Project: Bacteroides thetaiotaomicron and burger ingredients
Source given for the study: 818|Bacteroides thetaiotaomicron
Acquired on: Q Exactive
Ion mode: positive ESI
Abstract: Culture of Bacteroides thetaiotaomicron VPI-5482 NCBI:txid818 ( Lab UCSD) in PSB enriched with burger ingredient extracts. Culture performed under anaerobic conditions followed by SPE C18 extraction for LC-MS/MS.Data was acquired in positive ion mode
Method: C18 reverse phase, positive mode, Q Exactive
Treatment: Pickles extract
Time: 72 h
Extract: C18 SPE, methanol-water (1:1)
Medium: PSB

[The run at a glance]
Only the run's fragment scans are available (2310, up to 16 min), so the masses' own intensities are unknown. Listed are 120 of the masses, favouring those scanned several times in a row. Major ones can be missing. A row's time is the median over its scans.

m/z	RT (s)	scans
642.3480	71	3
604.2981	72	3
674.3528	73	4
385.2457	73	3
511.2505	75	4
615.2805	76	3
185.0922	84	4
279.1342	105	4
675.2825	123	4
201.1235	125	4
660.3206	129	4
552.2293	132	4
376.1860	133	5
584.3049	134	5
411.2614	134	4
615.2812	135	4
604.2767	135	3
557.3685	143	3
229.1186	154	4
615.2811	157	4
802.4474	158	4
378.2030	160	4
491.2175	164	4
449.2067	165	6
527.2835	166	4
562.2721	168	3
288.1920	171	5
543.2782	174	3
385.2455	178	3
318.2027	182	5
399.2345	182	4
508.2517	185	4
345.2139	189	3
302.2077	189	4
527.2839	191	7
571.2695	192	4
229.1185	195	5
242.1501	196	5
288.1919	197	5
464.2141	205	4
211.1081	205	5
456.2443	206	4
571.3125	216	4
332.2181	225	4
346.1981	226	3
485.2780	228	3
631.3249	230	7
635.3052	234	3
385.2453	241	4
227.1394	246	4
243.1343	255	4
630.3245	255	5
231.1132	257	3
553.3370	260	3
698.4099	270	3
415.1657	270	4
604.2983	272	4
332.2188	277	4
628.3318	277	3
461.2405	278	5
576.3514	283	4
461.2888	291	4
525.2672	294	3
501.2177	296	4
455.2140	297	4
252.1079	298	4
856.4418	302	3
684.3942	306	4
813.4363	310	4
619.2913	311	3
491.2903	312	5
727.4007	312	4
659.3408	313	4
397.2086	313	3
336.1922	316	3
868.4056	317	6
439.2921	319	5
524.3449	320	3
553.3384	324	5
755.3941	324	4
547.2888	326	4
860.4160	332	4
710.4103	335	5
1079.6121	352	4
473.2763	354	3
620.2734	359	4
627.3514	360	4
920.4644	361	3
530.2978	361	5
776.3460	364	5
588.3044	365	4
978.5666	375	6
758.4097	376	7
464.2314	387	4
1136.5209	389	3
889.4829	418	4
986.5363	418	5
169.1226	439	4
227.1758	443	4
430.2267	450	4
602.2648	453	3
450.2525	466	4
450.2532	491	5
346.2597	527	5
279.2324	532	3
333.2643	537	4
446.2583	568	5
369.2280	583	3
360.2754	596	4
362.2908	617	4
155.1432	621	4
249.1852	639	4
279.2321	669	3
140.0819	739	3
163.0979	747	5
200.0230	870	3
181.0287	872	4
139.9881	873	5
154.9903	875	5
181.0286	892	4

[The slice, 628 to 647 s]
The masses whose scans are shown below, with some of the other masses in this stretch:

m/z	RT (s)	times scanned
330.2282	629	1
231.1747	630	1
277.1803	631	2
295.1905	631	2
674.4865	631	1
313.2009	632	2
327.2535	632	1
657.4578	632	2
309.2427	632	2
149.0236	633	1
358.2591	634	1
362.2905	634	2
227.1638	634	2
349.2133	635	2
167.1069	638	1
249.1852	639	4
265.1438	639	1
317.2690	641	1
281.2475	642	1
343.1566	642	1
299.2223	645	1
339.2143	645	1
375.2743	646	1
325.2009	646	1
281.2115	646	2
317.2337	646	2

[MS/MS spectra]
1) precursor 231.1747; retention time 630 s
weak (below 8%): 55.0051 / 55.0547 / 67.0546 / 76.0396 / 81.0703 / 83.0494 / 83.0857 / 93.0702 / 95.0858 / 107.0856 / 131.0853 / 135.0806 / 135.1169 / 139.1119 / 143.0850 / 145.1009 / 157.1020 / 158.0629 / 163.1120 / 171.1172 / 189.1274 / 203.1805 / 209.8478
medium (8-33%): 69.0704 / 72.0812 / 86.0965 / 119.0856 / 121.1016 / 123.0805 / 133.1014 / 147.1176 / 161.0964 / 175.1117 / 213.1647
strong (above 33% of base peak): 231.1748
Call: Neutral losses: H2O to 213.1647, CO to 203.1805, C3H6 to 189.1274, C4H8 to 175.1117. Low-mass fragments fit 171.1172 C13H15+, 163.1120 C11H15O+, 157.1020 C12H13+, 147.1176 C11H15+, 145.1009 C11H13+, 139.1119 C9H15O+, 135.1169 C10H15+, 135.0806 C9H11O+, 133.1014 C10H13+, 131.0853 C10H11+, 123.0805 C8H11O+, 121.1016 C9H13+, 119.0856 C9H11+, 107.0856 C8H11+, 95.0858 C7H11+, 93.0702 C7H9+, 83.0857 C6H11+, 83.0494 C5H7O+, 81.0703 C6H9+, 69.0704 C5H9+, 67.0546 C5H7+, 55.0547 C4H7+. No confident formula. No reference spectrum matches.

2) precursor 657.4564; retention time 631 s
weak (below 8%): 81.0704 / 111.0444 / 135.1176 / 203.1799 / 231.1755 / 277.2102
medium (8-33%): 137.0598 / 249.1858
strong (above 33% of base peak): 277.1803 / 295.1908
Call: Tentative formulas, best first: C36H65O10+, score 0.36. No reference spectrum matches.

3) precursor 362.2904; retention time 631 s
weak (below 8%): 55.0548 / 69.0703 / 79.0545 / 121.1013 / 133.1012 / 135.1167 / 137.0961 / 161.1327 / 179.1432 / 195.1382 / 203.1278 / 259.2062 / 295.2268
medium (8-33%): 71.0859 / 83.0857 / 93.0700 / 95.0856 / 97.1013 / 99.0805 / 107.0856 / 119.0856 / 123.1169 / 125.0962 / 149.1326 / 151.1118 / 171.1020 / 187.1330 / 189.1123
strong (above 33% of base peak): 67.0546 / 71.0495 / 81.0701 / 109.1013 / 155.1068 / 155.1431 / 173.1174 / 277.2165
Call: A weak lead: FA 19:1;O3, C19H36O5, [M+NH4]+.
Peak formulas, by exact mass:
295.2268 C18H31O3+
277.2165 C18H29O2+
259.2062 C18H27O+
203.1278 C10H19O4+ loss of C9H21NO
195.1382 C12H19O2+
189.1123 C9H17O4+ loss of C10H23NO
187.1330 C10H19O3+ loss of C9H21NO2
179.1432 C12H19O+
173.1174 C9H17O3+ loss of C10H23NO2
171.1020 C9H15O3+
161.1327 C12H17+
155.1431 C10H19O+
155.1068 C9H15O2+
151.1118 C10H15O+
149.1326 C11H17+
137.0961 C9H13O+
135.1167 C10H15+
133.1012 C10H13+
125.0962 C8H13O+
123.1169 C9H15+
121.1013 C9H13+
119.0856 C9H11+
109.1013 C8H13+
107.0856 C8H11+
99.0805 C6H11O+
97.1013 C7H13+
95.0856 C7H11+
93.0700 C7H9+
83.0857 C6H11+
81.0701 C6H9+
79.0545 C6H7+
71.0859 C5H11+
71.0495 C4H7O+
69.0703 C5H9+
67.0546 C5H7+
55.0548 C4H7+

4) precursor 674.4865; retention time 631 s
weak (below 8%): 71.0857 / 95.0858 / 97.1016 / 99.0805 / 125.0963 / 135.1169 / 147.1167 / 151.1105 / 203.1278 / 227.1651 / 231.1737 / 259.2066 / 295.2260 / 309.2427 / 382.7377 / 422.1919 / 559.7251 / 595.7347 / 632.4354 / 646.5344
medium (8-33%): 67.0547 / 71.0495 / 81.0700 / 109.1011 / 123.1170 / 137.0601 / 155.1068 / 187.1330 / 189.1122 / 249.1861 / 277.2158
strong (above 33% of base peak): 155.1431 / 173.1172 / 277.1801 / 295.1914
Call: Low-mass fragments fit 173.1172 C9H17O3+, 155.1431 C10H19O+, 155.1068 C9H15O2+, 137.0601 C8H9O2+, 125.0963 C8H13O+, 123.1170 C9H15+, 109.1011 C8H13+, 81.0700 C6H9+, 71.0495 C4H7O+, 67.0547 C5H7+. Tentative formulas, best first: C36H68NO10+, score 0.19. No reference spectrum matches.

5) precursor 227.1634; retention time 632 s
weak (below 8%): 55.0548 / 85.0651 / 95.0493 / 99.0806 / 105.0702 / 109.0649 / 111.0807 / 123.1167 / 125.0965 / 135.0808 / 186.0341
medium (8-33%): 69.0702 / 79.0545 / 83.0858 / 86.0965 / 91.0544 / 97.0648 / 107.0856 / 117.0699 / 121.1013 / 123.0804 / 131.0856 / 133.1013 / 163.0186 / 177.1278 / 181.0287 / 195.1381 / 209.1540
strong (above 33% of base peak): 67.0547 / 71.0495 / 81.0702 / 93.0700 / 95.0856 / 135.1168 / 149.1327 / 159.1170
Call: Neutral losses: H2O to 209.1540, CH4O to 195.1381. Low-mass fragments fit 149.1327 C11H17+, 135.1168 C10H15+, 123.0804 C8H11O+, 121.1013 C9H13+, 111.0807 C7H11O+, 109.0649 C7H9O+, 107.0856 C8H11+, 99.0806 C6H11O+, 97.0648 C6H9O+, 95.0856 C7H11+, 95.0493 C6H7O+, 93.0700 C7H9+, 85.0651 C5H9O+, 83.0858 C6H11+, 81.0702 C6H9+, 79.0545 C6H7+, 71.0495 C4H7O+, 69.0702 C5H9+, 67.0547 C5H7+, 55.0548 C4H7+. No confident formula. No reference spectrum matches.

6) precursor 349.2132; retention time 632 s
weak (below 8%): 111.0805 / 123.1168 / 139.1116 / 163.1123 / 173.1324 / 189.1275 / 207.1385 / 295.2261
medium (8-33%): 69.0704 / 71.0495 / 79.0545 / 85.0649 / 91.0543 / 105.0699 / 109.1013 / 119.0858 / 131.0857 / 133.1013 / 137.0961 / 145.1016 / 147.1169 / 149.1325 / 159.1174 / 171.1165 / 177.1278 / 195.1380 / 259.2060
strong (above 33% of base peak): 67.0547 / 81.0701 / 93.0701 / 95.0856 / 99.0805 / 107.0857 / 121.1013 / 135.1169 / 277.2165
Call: Tentative formulas, best first: C19H29N2O4+, score 0.70; C22H30NaO2+, score 0.11. The first would be C19H28N2O4 as [M+H]+. If C19H29N2O4+: fragments: 277.2165 C18H29O2+, 259.2060 C18H27O+, 207.1385 C13H19O2+, 195.1380 C12H19O2+, 189.1275 C13H17O+, 177.1278 C12H17O+, 173.1324 C13H17+, 171.1165 C13H15+, 163.1123 C11H15O+, 159.1174 C12H15+, 149.1325 C11H17+, 147.1169 C11H15+, 145.1016 C11H13+, 139.1116 C9H15O+, 137.0961 C9H13O+, 135.1169 C10H15+, 133.1013 C10H13+, 131.0857 C10H11+, 123.1168 C9H15+, 121.1013 C9H13+, 119.0858 C9H11+, 111.0805 C7H11O+, 109.1013 C8H13+, 107.0857 C8H11+, 105.0699 C8H9+, 99.0805 C6H11O+, 95.0856 C7H11+, 93.0701 C7H9+, 91.0543 C7H7+, 85.0649 C5H9O+, 81.0701 C6H9+, 79.0545 C6H7+, 71.0495 C4H7O+, 69.0704 C5H9+, 67.0547 C5H7+. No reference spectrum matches.

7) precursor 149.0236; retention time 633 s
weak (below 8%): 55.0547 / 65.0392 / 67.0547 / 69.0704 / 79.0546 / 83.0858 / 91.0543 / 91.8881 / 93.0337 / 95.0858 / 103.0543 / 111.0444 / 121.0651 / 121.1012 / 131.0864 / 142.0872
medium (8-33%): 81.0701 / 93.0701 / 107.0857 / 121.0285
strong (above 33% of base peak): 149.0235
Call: The ion is C8H5O3+.

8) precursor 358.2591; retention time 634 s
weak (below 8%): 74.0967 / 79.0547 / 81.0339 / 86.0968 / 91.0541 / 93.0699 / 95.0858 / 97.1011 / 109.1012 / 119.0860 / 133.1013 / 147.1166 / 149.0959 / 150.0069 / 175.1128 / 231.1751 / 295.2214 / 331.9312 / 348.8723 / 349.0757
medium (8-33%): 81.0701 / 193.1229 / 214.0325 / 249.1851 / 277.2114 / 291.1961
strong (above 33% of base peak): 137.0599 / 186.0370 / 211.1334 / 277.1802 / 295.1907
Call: Likely formula C19H32O5 ([M+NH4]+, ion C19H36NO5+).
Peak formulas, by exact mass:
295.1907 C17H27O4+
291.1961 C18H27O3+
277.1802 C17H25O3+
249.1851 C16H25O2+
231.1751 C16H23O+
211.1334 C12H19O3+ loss of C7H17NO2
193.1229 C12H17O2+
175.1128 C12H15O+
149.0959 C10H13O+
147.1166 C11H15+
137.0599 C8H9O2+
133.1013 C10H13+
119.0860 C9H11+
109.1012 C8H13+
97.1011 C7H13+
95.0858 C7H11+
93.0699 C7H9+
91.0541 C7H7+
81.0701 C6H9+
81.0339 C5H5O+
79.0547 C6H7+

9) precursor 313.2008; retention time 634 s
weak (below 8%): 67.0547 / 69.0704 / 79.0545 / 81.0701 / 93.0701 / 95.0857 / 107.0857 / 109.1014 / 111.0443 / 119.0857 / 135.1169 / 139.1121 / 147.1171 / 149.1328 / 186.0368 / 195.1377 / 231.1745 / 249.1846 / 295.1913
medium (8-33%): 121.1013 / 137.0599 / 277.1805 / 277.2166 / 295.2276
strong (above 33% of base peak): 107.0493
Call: Likely formula C17H28O5 ([M+H]+, ion C17H29O5+). This scan alone may not settle the call.
Peak formulas, by exact mass:
295.1913 C17H27O4+ loss of H2O
277.1805 C17H25O3+ loss of 2 H2O
231.1745 C16H23O+
139.1121 C9H15O+ loss of C8H14O4
137.0599 C8H9O2+ loss of C9H20O3
135.1169 C10H15+ loss of C7H14O5
121.1013 C9H13+ loss of C8H16O5
111.0443 C6H7O2+
109.1014 C8H13+
107.0857 C8H11+
107.0493 C7H7O+
95.0857 C7H11+
93.0701 C7H9+
81.0701 C6H9+
79.0545 C6H7+
67.0547 C5H7+

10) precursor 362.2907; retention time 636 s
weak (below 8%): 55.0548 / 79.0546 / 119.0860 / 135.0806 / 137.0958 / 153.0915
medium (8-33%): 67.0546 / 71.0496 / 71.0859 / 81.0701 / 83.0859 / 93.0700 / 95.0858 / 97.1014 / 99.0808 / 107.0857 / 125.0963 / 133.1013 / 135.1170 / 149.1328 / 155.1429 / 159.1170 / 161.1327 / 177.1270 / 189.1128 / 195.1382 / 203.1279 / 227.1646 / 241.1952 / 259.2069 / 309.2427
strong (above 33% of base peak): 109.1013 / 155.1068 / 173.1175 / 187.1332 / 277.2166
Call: A weak lead: FA 19:1;O3, C19H36O5, [M+NH4]+.
Peak formulas, by exact mass:
309.2427 C19H33O3+ loss of 2 H2O + NH3
277.2166 C18H29O2+
259.2069 C18H27O+
203.1279 C10H19O4+ loss of C9H21NO
195.1382 C12H19O2+
189.1128 C9H17O4+ loss of C10H23NO
187.1332 C10H19O3+ loss of C9H21NO2
177.1270 C12H17O+
173.1175 C9H17O3+ loss of C10H23NO2
161.1327 C12H17+
159.1170 C12H15+
155.1429 C10H19O+
155.1068 C9H15O2+
153.0915 C9H13O2+
149.1328 C11H17+
137.0958 C9H13O+
135.1170 C10H15+
135.0806 C9H11O+
133.1013 C10H13+
125.0963 C8H13O+
119.0860 C9H11+
109.1013 C8H13+
107.0857 C8H11+
99.0808 C6H11O+
97.1014 C7H13+
95.0858 C7H11+
93.0700 C7H9+
83.0859 C6H11+
81.0701 C6H9+
79.0546 C6H7+
71.0859 C5H11+
71.0496 C4H7O+
67.0546 C5H7+
55.0548 C4H7+

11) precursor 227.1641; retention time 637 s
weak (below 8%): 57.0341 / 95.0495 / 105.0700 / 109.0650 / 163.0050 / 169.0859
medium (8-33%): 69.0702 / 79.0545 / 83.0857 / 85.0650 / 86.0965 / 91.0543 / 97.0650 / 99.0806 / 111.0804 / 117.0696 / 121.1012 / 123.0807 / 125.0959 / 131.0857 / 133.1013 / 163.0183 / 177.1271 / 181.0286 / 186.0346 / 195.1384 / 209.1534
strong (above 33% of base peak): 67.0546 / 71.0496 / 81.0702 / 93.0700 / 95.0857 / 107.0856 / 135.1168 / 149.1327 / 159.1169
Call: Neutral losses: H2O to 209.1534, CH4O to 195.1384. Low-mass fragments fit 149.1327 C11H17+, 135.1168 C10H15+, 123.0807 C8H11O+, 121.1012 C9H13+, 111.0804 C7H11O+, 109.0650 C7H9O+, 107.0856 C8H11+, 99.0806 C6H11O+, 97.0650 C6H9O+, 95.0857 C7H11+, 95.0495 C6H7O+, 93.0700 C7H9+, 85.0650 C5H9O+, 83.0857 C6H11+, 81.0702 C6H9+, 79.0545 C6H7+, 71.0496 C4H7O+, 69.0702 C5H9+, 67.0546 C5H7+, 57.0341 C3H5O+. No confident formula. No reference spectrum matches.

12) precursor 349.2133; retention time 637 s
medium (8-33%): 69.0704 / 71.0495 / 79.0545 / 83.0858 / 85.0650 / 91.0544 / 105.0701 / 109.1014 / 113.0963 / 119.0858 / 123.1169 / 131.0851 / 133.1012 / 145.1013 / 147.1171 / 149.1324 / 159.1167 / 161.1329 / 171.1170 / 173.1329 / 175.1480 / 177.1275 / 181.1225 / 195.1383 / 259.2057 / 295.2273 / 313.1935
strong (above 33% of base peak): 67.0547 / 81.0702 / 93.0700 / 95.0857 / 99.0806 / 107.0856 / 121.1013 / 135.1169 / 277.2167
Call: Low-mass fragments fit 173.1329 C13H17+, 171.1170 C13H15+, 161.1329 C12H17+, 159.1167 C12H15+, 149.1324 C11H17+, 147.1171 C11H15+, 145.1013 C11H13+, 135.1169 C10H15+, 133.1012 C10H13+, 131.0851 C10H11+, 123.1169 C9H15+, 121.1013 C9H13+, 119.0858 C9H11+, 113.0963 C7H13O+, 109.1014 C8H13+, 107.0856 C8H11+, 105.0701 C8H9+, 99.0806 C6H11O+, 95.0857 C7H11+, 93.0700 C7H9+, 91.0544 C7H7+, 85.0650 C5H9O+, 83.0858 C6H11+, 81.0702 C6H9+, 79.0545 C6H7+, 71.0495 C4H7O+, 69.0704 C5H9+, 67.0547 C5H7+. Tentative formulas, best first: C22H30NaO2+, score 0.11. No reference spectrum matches.

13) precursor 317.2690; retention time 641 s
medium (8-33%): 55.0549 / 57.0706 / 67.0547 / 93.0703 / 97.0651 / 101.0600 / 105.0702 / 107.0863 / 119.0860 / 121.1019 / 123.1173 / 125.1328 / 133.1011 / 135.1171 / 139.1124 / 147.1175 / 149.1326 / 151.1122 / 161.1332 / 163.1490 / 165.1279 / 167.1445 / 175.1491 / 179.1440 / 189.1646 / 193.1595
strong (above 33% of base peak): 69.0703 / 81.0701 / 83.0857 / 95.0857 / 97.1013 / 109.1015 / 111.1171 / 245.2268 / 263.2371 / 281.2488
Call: Level 3: related to the [M+H]+ ion of 8-hydroxy-8-(3-octyloxiran-2-yl)octanoic acid, CCCCCCCCC1OC1C(O)CCCCCCC(=O)O, with +H2 (+2.0157 Da). So [M+H]+ of C18H36O4. Treat the relationship as a lead only.
Peak formulas, by exact mass:
281.2488 C18H33O2+ loss of 2 H2O
263.2371 C18H31O+ loss of 3 H2O
245.2268 C18H29+
165.1279 C11H17O+
163.1490 C12H19+
161.1332 C12H17+
151.1122 C10H15O+
149.1326 C11H17+
147.1175 C11H15+
139.1124 C9H15O+
135.1171 C10H15+
133.1011 C10H13+
125.1328 C9H17+ loss of C9H20O4
123.1173 C9H15+
121.1019 C9H13+
119.0860 C9H11+
111.1171 C8H15+
109.1015 C8H13+
107.0863 C8H11+
105.0702 C8H9+
97.1013 C7H13+
97.0651 C6H9O+
95.0857 C7H11+
93.0703 C7H9+
83.0857 C6H11+
81.0701 C6H9+

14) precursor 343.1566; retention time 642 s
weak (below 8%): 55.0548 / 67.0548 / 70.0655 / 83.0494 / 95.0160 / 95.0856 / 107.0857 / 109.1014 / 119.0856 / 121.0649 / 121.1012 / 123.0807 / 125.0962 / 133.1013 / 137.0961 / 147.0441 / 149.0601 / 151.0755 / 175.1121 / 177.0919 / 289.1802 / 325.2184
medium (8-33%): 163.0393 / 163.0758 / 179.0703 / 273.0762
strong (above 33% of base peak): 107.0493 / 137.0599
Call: Low-mass fragments fit 109.1014 C8H13+, 107.0493 C7H7O+, 95.0856 C7H11+, 67.0548 C5H7+. No confident formula. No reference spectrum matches.

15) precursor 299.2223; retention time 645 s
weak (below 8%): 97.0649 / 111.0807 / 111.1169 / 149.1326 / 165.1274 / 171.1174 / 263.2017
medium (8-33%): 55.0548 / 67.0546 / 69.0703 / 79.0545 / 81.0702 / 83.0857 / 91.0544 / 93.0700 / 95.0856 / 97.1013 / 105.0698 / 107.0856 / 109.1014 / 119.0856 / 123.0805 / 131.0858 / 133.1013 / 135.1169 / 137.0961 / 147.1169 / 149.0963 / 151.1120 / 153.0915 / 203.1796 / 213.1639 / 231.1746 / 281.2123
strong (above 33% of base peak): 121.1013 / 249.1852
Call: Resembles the [M+H]+ spectrum of methyl (2E,4E,8E)-7,13-dihydroxy-4,8,12-trimethyltetradeca-2,4,8-trienoate (COC(=O)C=CC(C)=CCC(O)C(C)=CCCC(C)C(C)O, m/z 311.2217); the precursor differs by -C. That gives C17H30O4 ([M+H]+). The link is tentative.
Peak formulas, by exact mass:
249.1852 C16H25O2+
231.1746 C16H23O+
213.1639 C16H21+
203.1796 C15H23+
151.1120 C10H15O+ loss of C7H16O3
149.1326 C11H17+ loss of C6H14O4
149.0963 C10H13O+
147.1169 C11H15+
135.1169 C10H15+ loss of C7H16O4
133.1013 C10H13+
131.0858 C10H11+
123.0805 C8H11O+ loss of C9H20O3
121.1013 C9H13+ loss of C8H18O4
119.0856 C9H11+
111.1169 C8H15+ loss of C9H16O4
109.1014 C8H13+ loss of C9H18O4
107.0856 C8H11+ loss of C9H20O4
105.0698 C8H9+
97.1013 C7H13+
97.0649 C6H9O+
95.0856 C7H11+
93.0700 C7H9+
91.0544 C7H7+
83.0857 C6H11+
81.0702 C6H9+
79.0545 C6H7+
69.0703 C5H9+
67.0546 C5H7+

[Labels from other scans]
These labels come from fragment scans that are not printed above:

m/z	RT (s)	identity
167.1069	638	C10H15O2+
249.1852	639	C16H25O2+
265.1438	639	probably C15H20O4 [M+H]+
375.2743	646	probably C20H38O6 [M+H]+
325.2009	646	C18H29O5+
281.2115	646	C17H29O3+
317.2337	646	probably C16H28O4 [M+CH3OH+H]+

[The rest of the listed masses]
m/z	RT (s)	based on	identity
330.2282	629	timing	probably [M+NH4]+ of the molecule that gives 313.2009 (C17H28O5)
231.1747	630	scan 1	no label
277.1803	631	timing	probably [M+H-2H2O]+ of the molecule that gives 313.2009 (C17H28O5)
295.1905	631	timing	probably [M+H-H2O]+ of the molecule that gives 313.2009 (C17H28O5)
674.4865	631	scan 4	no label
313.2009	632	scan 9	probably C17H28O5 [M+H]+
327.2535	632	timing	probably [M+H-H2O]+ of the molecule that gives 362.2905 (tentatively FA 19:1;O3)
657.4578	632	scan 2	no label
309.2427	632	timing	probably [M+H-2H2O]+ of the molecule that gives 362.2905 (tentatively FA 19:1;O3)
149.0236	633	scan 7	probably C8H5O3+
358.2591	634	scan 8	probably C19H32O5 [M+NH4]+
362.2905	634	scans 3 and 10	tentatively FA 19:1;O3, C19H36O5 [M+NH4]+
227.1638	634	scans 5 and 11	no label
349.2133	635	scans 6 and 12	no label
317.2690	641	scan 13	probably C18H36O4 [M+H]+
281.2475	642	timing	probably [M+H-2H2O]+ of the molecule that gives 317.2690 (C18H36O4)
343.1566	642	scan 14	no label
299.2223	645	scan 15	probably C17H30O4 [M+H]+
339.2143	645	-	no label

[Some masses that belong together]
- At 632 s, 4 masses probably come from one molecule, C17H28O5: 313.2009 [M+H]+, 330.2282 [M+NH4]+, 295.1905 [M+H-H2O]+ and 277.1803 [M+H-2H2O]+.
- At 634 s, 3 masses probably come from one molecule, tentatively FA 19:1;O3 (C19H36O5): 362.2905 [M+NH4]+, 327.2535 [M+H-H2O]+ and 309.2427 [M+H-2H2O]+.
- At 641 s, 2 masses probably come from one molecule, C18H36O4: 317.2690 [M+H]+ and 281.2475 [M+H-2H2O]+.